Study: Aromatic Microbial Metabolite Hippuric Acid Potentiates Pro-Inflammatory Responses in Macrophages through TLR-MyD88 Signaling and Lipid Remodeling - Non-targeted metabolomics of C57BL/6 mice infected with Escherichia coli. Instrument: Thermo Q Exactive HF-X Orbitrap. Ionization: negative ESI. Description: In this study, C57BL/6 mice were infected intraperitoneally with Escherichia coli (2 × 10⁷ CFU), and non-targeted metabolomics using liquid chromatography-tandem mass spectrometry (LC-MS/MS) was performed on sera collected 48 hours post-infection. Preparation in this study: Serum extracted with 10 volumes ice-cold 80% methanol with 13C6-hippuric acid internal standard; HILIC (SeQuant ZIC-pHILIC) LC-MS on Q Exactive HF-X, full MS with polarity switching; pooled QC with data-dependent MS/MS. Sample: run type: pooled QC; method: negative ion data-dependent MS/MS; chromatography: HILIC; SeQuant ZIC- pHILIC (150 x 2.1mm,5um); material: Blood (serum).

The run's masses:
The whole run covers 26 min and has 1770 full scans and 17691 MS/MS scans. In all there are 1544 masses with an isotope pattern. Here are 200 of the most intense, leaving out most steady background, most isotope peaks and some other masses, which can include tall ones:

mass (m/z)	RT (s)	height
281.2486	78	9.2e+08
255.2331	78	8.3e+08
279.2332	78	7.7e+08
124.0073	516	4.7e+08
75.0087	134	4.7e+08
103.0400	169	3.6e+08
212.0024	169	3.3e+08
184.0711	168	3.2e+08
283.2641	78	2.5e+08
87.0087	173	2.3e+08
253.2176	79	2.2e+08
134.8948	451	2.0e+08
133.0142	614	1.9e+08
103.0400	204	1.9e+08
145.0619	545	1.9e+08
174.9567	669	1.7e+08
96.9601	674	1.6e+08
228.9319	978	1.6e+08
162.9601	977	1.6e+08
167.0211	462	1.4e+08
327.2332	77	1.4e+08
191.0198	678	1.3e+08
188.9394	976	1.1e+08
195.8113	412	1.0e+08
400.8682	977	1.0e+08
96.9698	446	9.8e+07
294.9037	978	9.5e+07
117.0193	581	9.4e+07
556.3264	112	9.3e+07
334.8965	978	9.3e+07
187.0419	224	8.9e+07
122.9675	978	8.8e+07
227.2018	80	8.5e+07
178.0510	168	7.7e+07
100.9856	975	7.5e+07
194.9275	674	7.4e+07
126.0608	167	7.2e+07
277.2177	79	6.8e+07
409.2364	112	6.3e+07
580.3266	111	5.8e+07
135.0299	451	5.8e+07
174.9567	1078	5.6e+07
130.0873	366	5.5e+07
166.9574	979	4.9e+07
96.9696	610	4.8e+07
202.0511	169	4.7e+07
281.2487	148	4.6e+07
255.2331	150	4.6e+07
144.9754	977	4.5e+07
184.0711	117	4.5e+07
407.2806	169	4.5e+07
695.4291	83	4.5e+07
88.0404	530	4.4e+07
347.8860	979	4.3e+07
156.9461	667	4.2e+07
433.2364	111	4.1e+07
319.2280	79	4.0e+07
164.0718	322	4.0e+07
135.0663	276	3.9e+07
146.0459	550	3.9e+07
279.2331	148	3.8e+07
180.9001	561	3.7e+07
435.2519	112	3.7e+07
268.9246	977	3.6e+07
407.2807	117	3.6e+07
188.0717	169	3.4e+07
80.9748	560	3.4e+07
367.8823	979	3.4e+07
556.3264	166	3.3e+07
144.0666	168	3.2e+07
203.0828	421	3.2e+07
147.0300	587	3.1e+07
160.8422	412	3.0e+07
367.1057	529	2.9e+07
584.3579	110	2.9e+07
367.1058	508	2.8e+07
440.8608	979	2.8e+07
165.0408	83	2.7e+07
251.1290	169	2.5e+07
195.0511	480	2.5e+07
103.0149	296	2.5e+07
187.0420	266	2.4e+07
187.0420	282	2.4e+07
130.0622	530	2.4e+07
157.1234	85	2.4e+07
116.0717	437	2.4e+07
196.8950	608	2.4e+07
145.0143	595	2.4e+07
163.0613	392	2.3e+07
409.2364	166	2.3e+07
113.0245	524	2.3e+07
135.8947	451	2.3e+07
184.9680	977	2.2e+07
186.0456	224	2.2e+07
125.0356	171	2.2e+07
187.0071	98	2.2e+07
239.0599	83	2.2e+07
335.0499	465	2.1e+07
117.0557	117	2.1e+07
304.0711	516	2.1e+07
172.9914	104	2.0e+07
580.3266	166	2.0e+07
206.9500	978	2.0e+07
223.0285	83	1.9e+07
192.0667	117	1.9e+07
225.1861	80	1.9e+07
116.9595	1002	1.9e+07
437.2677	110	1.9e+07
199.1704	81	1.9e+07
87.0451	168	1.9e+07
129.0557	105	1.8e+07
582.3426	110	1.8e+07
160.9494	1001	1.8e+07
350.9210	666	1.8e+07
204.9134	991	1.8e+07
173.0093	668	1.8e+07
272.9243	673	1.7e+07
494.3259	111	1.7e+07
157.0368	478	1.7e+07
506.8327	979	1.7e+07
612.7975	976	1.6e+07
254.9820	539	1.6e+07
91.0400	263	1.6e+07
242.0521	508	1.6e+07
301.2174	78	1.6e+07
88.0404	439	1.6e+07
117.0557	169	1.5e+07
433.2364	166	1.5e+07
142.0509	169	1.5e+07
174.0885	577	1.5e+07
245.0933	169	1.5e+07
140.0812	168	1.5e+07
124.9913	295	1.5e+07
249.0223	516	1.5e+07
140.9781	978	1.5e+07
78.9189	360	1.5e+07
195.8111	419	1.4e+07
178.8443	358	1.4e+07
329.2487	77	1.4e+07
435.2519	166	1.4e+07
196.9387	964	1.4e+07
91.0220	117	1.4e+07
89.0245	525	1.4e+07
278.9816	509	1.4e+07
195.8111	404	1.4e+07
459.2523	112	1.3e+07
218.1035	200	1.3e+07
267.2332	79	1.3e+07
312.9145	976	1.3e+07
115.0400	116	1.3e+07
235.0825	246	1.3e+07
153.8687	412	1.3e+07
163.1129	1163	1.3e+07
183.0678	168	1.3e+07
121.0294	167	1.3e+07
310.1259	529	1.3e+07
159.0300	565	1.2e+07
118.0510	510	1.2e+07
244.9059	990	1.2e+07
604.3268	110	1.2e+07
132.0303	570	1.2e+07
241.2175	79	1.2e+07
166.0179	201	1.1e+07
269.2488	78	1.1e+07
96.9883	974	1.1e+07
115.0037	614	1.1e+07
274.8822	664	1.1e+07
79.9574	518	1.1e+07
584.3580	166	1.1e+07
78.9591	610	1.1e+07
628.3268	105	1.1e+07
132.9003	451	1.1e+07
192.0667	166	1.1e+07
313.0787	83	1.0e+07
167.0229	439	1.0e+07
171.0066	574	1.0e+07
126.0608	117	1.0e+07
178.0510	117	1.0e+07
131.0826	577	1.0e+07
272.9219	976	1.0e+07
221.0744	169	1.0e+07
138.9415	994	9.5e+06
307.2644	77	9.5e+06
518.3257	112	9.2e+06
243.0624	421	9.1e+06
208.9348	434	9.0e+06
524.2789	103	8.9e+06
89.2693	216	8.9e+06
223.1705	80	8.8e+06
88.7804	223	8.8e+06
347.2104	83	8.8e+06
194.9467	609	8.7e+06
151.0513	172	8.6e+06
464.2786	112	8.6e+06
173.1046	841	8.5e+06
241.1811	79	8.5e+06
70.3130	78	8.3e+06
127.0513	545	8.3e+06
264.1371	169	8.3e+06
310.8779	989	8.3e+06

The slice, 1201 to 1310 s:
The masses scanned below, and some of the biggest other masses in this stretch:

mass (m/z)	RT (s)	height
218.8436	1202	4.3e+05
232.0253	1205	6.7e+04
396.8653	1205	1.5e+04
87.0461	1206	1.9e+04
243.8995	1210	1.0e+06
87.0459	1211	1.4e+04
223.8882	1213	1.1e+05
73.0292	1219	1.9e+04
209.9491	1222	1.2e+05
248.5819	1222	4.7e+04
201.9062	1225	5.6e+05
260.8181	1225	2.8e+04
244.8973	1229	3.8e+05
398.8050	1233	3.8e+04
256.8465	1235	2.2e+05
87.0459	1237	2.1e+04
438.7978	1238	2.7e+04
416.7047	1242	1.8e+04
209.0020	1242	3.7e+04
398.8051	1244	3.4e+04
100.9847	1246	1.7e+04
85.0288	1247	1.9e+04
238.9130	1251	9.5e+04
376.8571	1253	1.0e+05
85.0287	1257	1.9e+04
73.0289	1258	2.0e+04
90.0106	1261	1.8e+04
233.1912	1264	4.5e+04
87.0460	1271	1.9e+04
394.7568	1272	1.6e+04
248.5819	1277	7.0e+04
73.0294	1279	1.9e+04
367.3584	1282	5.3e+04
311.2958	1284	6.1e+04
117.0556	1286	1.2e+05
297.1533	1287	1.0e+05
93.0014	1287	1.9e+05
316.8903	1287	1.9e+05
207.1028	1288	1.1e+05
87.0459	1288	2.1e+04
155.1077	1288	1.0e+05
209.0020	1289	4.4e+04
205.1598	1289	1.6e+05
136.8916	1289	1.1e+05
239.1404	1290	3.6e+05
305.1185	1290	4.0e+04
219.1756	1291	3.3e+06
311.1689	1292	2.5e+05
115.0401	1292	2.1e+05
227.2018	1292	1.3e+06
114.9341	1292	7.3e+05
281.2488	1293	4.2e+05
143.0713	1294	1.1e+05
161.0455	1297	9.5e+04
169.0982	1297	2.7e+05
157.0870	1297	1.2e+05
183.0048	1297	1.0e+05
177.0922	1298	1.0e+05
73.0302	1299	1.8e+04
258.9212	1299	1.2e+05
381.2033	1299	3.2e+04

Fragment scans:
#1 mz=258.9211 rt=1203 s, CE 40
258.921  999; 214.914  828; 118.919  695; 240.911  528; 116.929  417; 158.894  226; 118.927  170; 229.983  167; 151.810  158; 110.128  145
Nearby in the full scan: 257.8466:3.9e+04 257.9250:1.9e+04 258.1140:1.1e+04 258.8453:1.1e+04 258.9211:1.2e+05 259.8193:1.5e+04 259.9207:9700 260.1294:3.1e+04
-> Reads as inorganic or metal-containing ion. Estimated probability 0.65.

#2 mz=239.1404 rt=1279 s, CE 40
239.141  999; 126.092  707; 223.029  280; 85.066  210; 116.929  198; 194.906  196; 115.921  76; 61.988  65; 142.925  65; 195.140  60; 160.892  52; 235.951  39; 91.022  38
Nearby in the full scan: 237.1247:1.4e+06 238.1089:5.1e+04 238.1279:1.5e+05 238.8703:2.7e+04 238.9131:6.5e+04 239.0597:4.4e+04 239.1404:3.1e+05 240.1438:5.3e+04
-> Best ion formula, uncertain: C12H19N2O3-. Estimated probability 0.62.
Peak assignments: m/z 85.066 C5H9O-; m/z 126.092 C7H12NO-; m/z 239.141 precursor

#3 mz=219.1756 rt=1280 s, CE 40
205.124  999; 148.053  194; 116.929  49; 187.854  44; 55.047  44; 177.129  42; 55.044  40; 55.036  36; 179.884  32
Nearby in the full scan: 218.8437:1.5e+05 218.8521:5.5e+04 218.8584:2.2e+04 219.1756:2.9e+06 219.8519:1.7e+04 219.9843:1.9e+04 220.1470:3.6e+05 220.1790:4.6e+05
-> Best ion formula, uncertain: C15H23O-. Some main peaks are unassigned, so the spectrum may be mixed.

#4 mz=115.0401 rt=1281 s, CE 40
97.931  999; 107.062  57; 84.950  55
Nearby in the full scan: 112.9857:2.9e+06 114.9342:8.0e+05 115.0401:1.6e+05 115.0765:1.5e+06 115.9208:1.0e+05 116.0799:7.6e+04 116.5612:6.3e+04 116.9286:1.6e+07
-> Ion formula C5H7O3-; adduct and structure open. The spectrum may be mixed.

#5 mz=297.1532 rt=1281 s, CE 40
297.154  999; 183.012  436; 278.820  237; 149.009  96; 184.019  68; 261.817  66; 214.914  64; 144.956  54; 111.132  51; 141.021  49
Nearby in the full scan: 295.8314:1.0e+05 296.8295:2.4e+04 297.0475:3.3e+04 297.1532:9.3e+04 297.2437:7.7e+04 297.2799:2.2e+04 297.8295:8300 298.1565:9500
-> Ion formula C16H25O3S-; adduct and structure open. A better scan would help confirm this. The spectrum may be mixed.

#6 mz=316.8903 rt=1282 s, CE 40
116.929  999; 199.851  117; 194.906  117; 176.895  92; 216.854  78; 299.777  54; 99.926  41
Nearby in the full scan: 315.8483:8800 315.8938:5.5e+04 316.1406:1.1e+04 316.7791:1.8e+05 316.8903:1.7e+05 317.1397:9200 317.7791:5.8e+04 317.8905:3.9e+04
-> Reads as inorganic or metal-containing ion. Estimated probability 0.80. The spectrum may be mixed.

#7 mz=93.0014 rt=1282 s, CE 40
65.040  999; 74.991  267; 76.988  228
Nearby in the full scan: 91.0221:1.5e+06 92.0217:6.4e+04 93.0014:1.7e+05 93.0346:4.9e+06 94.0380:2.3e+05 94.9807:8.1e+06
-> Best ion formula, uncertain: C2H5O2S-. Another ion of the same compound would help confirm this. The spectrum may be mixed.

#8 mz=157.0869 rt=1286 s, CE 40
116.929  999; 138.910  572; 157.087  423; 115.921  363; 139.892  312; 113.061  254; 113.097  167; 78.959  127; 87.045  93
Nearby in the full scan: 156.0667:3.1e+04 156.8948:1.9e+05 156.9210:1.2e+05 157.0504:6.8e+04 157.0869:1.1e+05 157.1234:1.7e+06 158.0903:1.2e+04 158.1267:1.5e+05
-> Ion C8H13O3-, likely [M-H]- of C8H14O3; structure open. The spectrum may be mixed.

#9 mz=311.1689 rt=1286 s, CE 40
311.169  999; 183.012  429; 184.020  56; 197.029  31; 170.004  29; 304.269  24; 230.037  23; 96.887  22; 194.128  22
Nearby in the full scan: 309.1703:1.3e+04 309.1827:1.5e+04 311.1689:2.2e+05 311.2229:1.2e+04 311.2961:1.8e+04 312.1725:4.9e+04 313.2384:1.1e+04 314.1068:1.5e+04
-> Ion C17H27O3S-, likely [M-H]- of C17H28O3S; structure open. Estimated probability 0.98. Class: Benzene and substituted derivatives.
Peak assignments: m/z 183.012 C8H7O3S-; m/z 184.020 C8H8O3S-•; m/z 197.029 C9H9O3S-; m/z 311.169 precursor
Structure candidates for C17H28O3S [M-H]-, most likely first: 4-undecan-3-ylbenzenesulfonic acid, CCCCCCCCC(CC)c1ccc(S(=O)(=O)O)cc1 (0.13); 4-undecan-6-ylbenzenesulfonic acid, CCCCCC(CCCCC)c1ccc(S(=O)(=O)O)cc1 (0.11); C11-LAS, CCCCCCC(CCCC)c1ccc(S(=O)(=O)O)cc1 (0.07); 4-undecan-2-ylbenzenesulfonic acid, CCCCCCCCCC(C)c1ccc(S(=O)(=O)O)cc1 (0.07); something else (0.62)

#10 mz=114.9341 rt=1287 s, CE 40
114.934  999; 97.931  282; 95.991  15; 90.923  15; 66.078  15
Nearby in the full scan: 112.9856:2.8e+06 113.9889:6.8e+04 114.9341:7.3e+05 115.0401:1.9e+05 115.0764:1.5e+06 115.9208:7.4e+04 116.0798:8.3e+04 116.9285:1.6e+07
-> Reads as inorganic or metal-containing ion. Estimated probability 0.65. The spectrum may be mixed.

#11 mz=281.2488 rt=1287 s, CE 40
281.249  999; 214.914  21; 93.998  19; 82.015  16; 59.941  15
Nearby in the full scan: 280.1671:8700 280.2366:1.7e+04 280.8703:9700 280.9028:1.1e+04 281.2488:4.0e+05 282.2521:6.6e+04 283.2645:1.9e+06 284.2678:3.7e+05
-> Ion formula C18H33O2-; adduct and structure open.

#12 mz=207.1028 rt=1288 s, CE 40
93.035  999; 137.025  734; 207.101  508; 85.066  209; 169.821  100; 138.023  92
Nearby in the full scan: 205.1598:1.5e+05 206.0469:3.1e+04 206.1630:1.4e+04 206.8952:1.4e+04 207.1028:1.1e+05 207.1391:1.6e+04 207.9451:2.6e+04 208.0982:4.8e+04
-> Ion C12H15O3-, likely [M-H]- of C12H16O3; structure open. Estimated probability 0.99. Class: Benzene and substituted derivatives.
Peak assignments: m/z 85.066 C5H9O-; m/z 93.035 C6H5O-; m/z 137.025 C7H5O3- loss of C5H10; m/z 207.101 precursor
Structure candidates for C12H16O3 [M-H]-, most likely first: Isoamyl salicylate, CC(C)CCOC(=O)c1ccccc1O (0.46); Amyl salicylate, CCCCCOC(=O)c1ccccc1O (0.21); 2-methylbutyl 2-hydroxybenzoate, CCC(C)COC(=O)c1ccccc1O (0.04); something else (0.29)

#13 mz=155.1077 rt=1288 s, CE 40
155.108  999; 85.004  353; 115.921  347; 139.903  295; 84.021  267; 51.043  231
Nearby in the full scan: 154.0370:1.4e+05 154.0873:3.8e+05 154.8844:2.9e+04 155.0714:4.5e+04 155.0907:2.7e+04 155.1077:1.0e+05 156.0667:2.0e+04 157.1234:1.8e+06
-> Best ion formula, uncertain: C9H15O2-. The spectrum may be mixed.

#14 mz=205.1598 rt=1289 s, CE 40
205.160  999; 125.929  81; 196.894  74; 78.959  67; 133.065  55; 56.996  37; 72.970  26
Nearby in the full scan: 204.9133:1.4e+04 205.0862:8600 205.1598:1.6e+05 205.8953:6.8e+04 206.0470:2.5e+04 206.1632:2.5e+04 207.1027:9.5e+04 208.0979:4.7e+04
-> Best ion formula, uncertain: C14H21O-. This spectrum alone may not be enough to confirm it.

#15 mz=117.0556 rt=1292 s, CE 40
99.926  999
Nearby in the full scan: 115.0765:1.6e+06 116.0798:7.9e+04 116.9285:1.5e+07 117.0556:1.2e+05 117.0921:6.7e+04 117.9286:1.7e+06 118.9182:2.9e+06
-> Best ion formula, uncertain: C5H9O3-. A better scan would help confirm this. The spectrum may be mixed.

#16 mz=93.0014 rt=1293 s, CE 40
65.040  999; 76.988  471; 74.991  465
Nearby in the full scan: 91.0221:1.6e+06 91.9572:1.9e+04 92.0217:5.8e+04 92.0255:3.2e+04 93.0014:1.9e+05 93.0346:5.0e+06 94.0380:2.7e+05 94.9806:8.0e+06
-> Best ion formula, uncertain: C2H5O2S-. Another ion of the same compound would help confirm this. The spectrum may be mixed.

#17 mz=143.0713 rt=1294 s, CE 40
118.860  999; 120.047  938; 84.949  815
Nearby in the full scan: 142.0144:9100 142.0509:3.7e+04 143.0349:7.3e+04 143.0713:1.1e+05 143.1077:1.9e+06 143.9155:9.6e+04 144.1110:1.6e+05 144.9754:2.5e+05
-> Best ion formula, uncertain: C7H11O3-. The spectrum may be mixed.

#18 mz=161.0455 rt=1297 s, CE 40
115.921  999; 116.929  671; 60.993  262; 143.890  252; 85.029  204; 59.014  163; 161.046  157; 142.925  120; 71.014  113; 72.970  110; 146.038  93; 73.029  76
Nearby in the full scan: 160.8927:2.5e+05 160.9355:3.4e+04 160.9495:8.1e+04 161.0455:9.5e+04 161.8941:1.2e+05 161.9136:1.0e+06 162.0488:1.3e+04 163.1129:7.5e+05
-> Best ion formula, uncertain: C6H9O5-. The spectrum may be mixed.

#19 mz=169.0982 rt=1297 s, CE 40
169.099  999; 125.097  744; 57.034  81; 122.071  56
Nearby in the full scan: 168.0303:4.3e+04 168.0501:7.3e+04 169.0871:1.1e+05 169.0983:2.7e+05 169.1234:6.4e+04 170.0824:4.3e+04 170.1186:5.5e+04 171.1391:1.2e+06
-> Ion formula C8H13N2O2-; adduct and structure open.

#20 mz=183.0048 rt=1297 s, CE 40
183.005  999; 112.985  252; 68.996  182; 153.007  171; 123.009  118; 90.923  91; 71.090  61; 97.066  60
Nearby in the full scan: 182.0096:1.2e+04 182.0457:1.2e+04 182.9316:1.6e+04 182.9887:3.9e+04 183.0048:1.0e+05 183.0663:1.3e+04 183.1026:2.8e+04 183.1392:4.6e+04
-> Ion C6H3N2O5-, likely [M-H]- of C6H4N2O5; structure open. The spectrum may be mixed.

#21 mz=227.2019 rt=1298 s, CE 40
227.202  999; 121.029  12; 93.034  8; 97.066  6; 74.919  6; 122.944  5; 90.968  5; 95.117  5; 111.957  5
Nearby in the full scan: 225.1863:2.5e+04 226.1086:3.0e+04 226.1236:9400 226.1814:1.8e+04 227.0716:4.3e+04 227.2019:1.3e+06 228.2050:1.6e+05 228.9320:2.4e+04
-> Ion C14H27O2-, likely [M-H]- of C14H28O2; structure open.

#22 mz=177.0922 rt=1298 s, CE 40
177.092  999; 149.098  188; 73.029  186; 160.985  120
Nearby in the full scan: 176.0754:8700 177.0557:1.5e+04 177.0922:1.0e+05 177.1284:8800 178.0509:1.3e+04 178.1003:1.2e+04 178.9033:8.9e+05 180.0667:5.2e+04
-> Ion C11H13O2-, likely [M-H]- of C11H14O2; structure open. Estimated probability 0.90.
Peak assignments: m/z 73.029 C3H5O2-; m/z 149.098 C10H13O- loss of CO; m/z 177.092 precursor

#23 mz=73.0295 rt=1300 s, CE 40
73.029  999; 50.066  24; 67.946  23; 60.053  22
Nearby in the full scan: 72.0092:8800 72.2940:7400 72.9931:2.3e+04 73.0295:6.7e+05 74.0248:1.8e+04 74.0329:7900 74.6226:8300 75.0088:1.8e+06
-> Best ion formula, uncertain: C3H5O2-.

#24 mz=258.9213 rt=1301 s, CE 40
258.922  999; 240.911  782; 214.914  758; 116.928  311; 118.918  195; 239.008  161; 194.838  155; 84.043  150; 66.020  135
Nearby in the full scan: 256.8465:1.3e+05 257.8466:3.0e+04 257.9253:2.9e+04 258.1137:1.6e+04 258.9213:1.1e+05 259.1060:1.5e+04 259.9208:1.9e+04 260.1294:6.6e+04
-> Reads as inorganic or metal-containing ion. A better scan would help confirm this. Estimated probability 0.78.

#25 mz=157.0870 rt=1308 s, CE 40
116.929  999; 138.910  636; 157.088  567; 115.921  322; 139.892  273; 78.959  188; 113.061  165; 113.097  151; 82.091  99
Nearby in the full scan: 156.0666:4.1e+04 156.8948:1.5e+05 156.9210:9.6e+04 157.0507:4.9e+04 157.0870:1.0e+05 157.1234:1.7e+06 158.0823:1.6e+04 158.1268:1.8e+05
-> Ion C8H13O3-, likely [M-H]- of C8H14O3; structure open. The spectrum may be mixed.

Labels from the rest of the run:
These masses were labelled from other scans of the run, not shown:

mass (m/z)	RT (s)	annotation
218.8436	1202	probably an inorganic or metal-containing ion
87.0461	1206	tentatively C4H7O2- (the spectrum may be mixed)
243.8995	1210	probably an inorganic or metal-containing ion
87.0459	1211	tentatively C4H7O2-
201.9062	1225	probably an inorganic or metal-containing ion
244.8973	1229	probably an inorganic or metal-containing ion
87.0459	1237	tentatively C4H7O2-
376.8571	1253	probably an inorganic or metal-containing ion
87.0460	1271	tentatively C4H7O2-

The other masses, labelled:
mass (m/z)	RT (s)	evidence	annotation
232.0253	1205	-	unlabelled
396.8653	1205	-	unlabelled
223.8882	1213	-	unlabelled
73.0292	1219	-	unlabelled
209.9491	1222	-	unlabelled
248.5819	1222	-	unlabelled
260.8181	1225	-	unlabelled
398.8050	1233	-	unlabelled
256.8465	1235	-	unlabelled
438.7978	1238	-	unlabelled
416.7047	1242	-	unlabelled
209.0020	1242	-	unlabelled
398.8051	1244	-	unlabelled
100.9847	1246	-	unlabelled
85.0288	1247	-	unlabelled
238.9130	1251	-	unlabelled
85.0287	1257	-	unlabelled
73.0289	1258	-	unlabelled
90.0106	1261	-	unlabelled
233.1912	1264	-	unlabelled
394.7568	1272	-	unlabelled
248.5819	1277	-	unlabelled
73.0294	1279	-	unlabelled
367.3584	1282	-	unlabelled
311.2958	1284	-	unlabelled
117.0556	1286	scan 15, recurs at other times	tentatively C5H9O3- (the spectrum may be mixed) (perhaps background, or a peak's tail)
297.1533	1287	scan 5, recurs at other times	probably C16H25O3S- (the spectrum may be mixed) (perhaps background, or a peak's tail)
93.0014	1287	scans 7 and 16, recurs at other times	tentatively C2H5O2S- (the spectrum may be mixed) (perhaps background, or a peak's tail)
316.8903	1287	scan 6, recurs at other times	probably an inorganic or metal-containing ion (perhaps background, or a peak's tail)
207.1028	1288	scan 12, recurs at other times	probably C12H16O3 [M-H]- (perhaps background, or a peak's tail)
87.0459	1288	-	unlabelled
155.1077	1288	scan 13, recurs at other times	tentatively C9H15O2- (the spectrum may be mixed) (perhaps background, or a peak's tail)
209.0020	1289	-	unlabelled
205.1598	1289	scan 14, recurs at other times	tentatively C14H21O- (perhaps background, or a peak's tail)
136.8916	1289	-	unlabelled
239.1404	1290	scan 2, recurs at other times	tentatively C12H19N2O3- (perhaps background, or a peak's tail)
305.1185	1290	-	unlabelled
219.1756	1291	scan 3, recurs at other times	tentatively C15H23O- (the spectrum may be mixed) (perhaps background, or a peak's tail)
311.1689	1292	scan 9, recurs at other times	probably C17H28O3S [M-H]- (perhaps background, or a peak's tail)
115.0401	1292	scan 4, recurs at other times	probably C5H7O3- (the spectrum may be mixed) (perhaps background, or a peak's tail)
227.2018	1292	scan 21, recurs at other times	probably C14H28O2 [M-H]- (perhaps background, or a peak's tail)
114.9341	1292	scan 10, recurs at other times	probably an inorganic or metal-containing ion (perhaps background, or a peak's tail)
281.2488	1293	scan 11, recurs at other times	probably C18H33O2- (perhaps background, or a peak's tail)
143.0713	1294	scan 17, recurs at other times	tentatively C7H11O3- (the spectrum may be mixed) (perhaps background, or a peak's tail)
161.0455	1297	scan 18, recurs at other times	tentatively C6H9O5- (the spectrum may be mixed) (perhaps background, or a peak's tail)
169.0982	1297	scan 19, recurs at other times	probably C8H13N2O2- (perhaps background, or a peak's tail)
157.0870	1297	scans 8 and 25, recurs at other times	probably C8H14O3 [M-H]- (the spectrum may be mixed) (perhaps background, or a peak's tail)
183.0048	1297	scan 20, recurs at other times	probably C6H4N2O5 [M-H]- (the spectrum may be mixed) (perhaps background, or a peak's tail)
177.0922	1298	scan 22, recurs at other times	probably C11H14O2 [M-H]- (perhaps background, or a peak's tail)
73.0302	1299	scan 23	tentatively C3H5O2-
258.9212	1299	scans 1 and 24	probably an inorganic or metal-containing ion
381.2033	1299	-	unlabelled